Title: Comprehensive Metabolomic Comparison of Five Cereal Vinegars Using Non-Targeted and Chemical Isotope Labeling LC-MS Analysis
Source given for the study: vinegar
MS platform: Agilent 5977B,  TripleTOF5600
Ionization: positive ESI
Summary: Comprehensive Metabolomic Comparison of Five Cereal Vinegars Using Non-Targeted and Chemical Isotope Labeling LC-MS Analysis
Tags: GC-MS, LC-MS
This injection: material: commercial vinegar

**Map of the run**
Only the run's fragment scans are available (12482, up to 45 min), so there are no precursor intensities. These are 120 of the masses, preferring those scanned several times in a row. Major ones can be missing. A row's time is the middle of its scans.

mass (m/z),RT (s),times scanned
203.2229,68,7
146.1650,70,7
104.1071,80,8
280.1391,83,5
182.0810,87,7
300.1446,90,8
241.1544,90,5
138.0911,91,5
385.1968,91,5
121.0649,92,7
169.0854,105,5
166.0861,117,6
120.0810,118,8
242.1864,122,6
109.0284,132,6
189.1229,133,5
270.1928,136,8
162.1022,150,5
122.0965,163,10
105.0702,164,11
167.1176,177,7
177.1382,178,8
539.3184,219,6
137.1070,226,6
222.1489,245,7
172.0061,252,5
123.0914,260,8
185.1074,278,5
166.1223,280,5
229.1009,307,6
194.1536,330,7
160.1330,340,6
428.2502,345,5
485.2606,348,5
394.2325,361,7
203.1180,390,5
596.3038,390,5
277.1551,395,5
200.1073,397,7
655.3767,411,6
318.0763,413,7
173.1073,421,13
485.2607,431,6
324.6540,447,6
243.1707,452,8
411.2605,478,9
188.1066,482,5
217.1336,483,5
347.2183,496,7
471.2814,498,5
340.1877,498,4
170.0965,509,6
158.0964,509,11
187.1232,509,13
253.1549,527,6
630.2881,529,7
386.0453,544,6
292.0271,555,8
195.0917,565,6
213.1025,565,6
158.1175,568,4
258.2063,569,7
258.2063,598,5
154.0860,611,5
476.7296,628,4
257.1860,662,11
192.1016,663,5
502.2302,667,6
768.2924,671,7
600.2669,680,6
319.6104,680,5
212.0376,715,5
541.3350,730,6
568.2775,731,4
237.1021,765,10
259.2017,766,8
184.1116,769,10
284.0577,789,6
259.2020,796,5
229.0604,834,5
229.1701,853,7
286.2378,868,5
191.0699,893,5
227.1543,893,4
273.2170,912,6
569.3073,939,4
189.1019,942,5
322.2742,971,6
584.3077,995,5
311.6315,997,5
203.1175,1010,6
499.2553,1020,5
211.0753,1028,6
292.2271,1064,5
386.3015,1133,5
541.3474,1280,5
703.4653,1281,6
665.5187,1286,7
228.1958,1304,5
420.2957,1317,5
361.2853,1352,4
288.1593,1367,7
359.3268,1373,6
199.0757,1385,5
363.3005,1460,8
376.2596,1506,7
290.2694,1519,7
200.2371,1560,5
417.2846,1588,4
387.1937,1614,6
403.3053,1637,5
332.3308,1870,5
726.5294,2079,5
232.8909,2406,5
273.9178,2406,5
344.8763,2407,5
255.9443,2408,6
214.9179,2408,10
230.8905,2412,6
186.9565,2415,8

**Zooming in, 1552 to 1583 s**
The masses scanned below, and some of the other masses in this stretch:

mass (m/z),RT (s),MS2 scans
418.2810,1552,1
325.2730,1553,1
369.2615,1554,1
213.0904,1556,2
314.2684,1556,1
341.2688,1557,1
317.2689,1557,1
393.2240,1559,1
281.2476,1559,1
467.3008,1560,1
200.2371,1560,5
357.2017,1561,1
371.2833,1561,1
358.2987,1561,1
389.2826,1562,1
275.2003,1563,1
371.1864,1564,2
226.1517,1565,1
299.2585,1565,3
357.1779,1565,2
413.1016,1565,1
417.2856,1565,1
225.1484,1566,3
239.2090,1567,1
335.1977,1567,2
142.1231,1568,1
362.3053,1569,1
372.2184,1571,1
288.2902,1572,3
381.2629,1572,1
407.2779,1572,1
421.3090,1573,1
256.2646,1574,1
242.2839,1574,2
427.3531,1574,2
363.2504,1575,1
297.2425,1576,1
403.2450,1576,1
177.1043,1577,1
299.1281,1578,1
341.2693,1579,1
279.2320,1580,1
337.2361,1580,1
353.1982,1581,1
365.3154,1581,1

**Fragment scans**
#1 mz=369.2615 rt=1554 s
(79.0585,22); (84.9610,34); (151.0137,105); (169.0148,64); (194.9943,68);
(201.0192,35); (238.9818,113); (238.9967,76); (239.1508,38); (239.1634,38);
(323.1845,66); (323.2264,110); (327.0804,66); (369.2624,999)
No annotation.

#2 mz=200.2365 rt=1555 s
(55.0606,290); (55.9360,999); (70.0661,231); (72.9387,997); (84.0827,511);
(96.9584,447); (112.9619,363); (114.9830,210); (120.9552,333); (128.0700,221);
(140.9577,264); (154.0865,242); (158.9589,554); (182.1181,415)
Tentative composition C13H30N+. A better scan would help confirm this. Some main peaks are unassigned, so the spectrum may be mixed.

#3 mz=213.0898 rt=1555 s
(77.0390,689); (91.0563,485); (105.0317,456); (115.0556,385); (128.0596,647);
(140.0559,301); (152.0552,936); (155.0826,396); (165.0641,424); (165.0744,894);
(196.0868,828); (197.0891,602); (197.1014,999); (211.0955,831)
Small ions: 115.0556 C9H7+, 77.0390 C6H5+.

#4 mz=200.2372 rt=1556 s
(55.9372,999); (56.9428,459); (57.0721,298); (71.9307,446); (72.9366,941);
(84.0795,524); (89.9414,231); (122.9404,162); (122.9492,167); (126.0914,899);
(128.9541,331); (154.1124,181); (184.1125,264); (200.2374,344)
Tentative composition C13H30N+. Some main peaks are unassigned, so the spectrum may be mixed.

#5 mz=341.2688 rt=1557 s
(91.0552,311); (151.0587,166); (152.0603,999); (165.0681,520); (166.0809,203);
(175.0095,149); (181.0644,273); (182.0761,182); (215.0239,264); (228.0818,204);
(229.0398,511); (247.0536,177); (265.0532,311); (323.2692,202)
Small ions: 91.0552 C7H7+. Commonly read as 91.0552 (benzyl or tropylium), though other structures fit.

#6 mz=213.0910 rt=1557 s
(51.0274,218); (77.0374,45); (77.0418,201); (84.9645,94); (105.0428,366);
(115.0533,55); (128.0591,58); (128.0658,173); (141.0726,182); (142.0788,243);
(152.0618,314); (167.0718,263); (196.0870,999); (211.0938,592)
Tentative composition C14H13O2+.

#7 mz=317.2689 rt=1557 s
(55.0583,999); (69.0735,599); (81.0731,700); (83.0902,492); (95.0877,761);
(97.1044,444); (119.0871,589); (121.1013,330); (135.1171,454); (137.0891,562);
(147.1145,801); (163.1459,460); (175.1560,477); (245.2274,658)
Composition C18H37O4+; not identified further. Some main peaks are unassigned, so the spectrum may be mixed.

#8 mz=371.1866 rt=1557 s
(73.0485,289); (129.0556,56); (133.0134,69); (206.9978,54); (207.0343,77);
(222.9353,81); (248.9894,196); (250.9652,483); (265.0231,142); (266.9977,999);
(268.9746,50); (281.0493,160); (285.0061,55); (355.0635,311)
Likely siloxane background ion.

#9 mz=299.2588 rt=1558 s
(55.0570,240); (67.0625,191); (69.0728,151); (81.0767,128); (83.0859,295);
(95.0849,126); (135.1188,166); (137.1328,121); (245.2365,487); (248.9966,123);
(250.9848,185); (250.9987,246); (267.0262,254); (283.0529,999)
Tentative composition C18H35O3+. Some main peaks are unassigned, so the spectrum may be mixed.

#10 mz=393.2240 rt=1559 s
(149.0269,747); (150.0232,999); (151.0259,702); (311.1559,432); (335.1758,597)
Tentative composition C20H34NaO6+. The call may need more than this one scan.

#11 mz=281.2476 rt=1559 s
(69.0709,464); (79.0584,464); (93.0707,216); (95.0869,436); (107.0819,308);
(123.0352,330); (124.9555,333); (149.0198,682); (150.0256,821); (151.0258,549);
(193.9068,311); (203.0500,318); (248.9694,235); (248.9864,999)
Tentative composition C18H33O2+. Some main peaks are unassigned, so the spectrum may be mixed.

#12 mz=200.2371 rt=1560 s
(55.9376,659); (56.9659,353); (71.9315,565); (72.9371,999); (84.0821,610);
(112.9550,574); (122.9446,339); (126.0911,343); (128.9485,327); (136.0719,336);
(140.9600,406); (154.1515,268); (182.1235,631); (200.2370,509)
Tentative composition C13H30N+. Some main peaks are unassigned, so the spectrum may be mixed.

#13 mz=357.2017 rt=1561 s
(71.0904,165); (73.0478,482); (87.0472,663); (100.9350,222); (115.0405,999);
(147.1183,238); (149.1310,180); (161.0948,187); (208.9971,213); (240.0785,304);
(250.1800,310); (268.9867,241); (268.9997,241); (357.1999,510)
Small ions: 147.1183 C11H15+.

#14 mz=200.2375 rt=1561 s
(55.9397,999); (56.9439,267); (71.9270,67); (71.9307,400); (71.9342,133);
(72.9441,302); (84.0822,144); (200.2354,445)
Tentative composition C13H30N+. Some main peaks are unassigned, so the spectrum may be mixed.

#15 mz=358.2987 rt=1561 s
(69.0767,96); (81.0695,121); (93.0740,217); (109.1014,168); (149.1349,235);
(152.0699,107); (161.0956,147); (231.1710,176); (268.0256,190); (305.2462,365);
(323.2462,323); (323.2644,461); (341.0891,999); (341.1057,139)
Precursor loses H2O + NH3 to 323.2644. Small ions: 109.1014 C8H13+, 81.0695 C6H9+.

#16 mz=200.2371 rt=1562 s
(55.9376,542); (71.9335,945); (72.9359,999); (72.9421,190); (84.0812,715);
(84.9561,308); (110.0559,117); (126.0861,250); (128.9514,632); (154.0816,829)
Tentative composition C13H30N+. Some main peaks are unassigned, so the spectrum may be mixed.

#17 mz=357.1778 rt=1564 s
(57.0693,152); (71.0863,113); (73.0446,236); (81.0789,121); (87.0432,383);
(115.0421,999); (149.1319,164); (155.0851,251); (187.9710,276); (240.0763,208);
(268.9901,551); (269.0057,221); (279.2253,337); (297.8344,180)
Small ions: 87.0432 C4H7O2+, 71.0863 C5H11+, 57.0693 C4H9+.

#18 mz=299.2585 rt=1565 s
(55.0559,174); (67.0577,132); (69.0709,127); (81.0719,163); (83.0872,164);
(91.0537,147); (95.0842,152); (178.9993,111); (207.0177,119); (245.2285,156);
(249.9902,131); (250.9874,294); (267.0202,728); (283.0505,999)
Tentative composition C18H35O3+. Some main peaks are unassigned, so the spectrum may be mixed.

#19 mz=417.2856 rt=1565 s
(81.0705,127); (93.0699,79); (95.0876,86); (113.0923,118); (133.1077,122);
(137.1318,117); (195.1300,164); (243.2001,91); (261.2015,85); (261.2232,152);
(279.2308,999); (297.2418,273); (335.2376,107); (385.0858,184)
Tentative composition C22H41O7+.
Candidates for C22H40O7 [M+H]+, with the chance of each: 0.24 Agaric Acid, CCCCCCCCCCCCCCCCC(C(=O)O)C(O)(CC(=O)O)C(=O)O; 0.76 none of these
Annotated peaks: 81.0705 C6H9+; 93.0699 C7H9+; 137.1318 C10H17+; 279.2308 C18H31O2+ (loss of C4H10O5); 297.2418 C18H33O3+ (loss of C4H8O4)

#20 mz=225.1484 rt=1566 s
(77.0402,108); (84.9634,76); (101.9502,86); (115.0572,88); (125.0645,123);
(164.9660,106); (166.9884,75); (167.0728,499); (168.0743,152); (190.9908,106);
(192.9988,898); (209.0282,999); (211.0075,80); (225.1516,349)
Tentative composition C13H21O3+. The call may need more than this one scan. Some main peaks are unassigned, so the spectrum may be mixed.

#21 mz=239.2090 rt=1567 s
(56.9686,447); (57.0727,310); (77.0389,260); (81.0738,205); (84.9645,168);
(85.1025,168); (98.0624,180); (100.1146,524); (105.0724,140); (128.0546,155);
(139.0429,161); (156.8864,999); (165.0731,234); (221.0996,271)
Small ions: 85.1025 C6H13+.

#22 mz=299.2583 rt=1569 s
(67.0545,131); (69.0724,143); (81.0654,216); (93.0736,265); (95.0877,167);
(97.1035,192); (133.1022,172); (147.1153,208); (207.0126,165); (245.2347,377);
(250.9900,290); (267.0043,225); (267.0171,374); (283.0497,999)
Tentative composition C18H35O3+. Some main peaks are unassigned, so the spectrum may be mixed.

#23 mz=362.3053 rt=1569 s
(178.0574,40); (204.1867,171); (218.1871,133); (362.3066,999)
Composition C23H40NO2+; not identified further.

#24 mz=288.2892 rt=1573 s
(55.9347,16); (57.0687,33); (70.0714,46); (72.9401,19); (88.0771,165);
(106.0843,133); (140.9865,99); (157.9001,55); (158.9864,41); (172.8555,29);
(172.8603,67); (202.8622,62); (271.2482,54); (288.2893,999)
Composition C17H38NO2+; not identified further.

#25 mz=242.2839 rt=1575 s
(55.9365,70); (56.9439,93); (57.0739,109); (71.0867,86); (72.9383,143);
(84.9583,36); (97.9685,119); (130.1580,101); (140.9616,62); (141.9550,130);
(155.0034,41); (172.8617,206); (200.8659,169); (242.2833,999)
Composition C16H36N+; not identified further.

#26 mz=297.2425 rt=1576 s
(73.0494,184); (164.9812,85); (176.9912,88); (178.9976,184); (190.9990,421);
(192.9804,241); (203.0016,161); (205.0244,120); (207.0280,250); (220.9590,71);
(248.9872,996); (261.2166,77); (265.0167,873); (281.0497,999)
Likely siloxane background ion.

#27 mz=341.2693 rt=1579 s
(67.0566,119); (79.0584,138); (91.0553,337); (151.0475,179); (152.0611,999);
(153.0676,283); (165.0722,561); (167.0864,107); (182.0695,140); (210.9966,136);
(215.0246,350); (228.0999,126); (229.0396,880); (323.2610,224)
Precursor loses H2O to 323.2610. Small ions: 91.0553 C7H7+. Commonly read as 91.0553 (benzyl or tropylium), though other structures fit.

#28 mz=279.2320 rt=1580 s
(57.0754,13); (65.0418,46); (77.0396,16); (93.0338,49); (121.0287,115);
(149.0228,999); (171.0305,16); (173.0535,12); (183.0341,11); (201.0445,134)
Tentative composition C18H31O2+. The call may need more than this one scan. Some main peaks are unassigned, so the spectrum may be mixed.

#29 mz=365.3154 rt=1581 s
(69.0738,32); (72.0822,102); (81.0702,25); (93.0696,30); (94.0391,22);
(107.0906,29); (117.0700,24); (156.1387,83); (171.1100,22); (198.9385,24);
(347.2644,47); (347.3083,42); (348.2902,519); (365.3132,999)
Tentative formulas, best first: C22H41N2O2+, score 0.91. Top candidate: [M+H]+ of C22H40N2O2. Under C22H41N2O2+: peaks explained: 348.2902 C22H38NO2+, 347.3083 C22H39N2O+, 156.1387 C9H18NO+, 117.0700 C9H9+, 93.0696 C7H9+, 81.0702 C6H9+. Precursor loses NH3 to 348.2902.

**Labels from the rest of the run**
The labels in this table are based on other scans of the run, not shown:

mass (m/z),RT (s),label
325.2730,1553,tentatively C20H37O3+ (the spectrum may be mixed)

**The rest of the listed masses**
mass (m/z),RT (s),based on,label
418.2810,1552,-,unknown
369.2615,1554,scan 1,unknown
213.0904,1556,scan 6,tentatively C14H13O2+
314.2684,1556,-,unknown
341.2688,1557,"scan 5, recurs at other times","unknown (perhaps background, or a peak's tail)"
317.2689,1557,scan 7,probably C18H37O4+ (the spectrum may be mixed)
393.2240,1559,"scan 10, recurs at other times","tentatively C20H34NaO6+ (perhaps background, or a peak's tail)"
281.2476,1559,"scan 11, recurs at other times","tentatively C18H33O2+ (the spectrum may be mixed) (perhaps background, or a peak's tail)"
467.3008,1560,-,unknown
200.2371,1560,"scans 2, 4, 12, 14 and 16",tentatively C13H30N+ (the spectrum may be mixed)
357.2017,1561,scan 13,unknown
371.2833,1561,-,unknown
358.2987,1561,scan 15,unknown
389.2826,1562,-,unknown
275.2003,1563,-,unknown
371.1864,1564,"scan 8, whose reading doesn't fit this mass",unknown
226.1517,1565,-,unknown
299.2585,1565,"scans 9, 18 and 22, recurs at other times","tentatively C18H35O3+ (the spectrum may be mixed) (perhaps background, or a peak's tail)"
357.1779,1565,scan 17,unknown
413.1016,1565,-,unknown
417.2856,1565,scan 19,tentatively C22H41O7+
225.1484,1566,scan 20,tentatively C13H21O3+ (the spectrum may be mixed)
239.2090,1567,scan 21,unknown
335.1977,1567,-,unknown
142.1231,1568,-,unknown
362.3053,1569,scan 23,probably C23H40NO2+
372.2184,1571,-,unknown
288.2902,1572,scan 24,probably C17H38NO2+
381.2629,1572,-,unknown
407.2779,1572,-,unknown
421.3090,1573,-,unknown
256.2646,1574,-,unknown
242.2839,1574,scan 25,probably C16H36N+
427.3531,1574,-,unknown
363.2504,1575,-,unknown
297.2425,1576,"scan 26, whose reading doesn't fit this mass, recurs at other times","unknown (perhaps background, or a peak's tail)"
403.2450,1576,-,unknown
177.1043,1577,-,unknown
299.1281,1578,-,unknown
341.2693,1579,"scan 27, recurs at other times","unknown (perhaps background, or a peak's tail)"
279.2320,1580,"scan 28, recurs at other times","tentatively C18H31O2+ (the spectrum may be mixed) (perhaps background, or a peak's tail)"
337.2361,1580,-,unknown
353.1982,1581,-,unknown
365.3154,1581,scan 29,unknown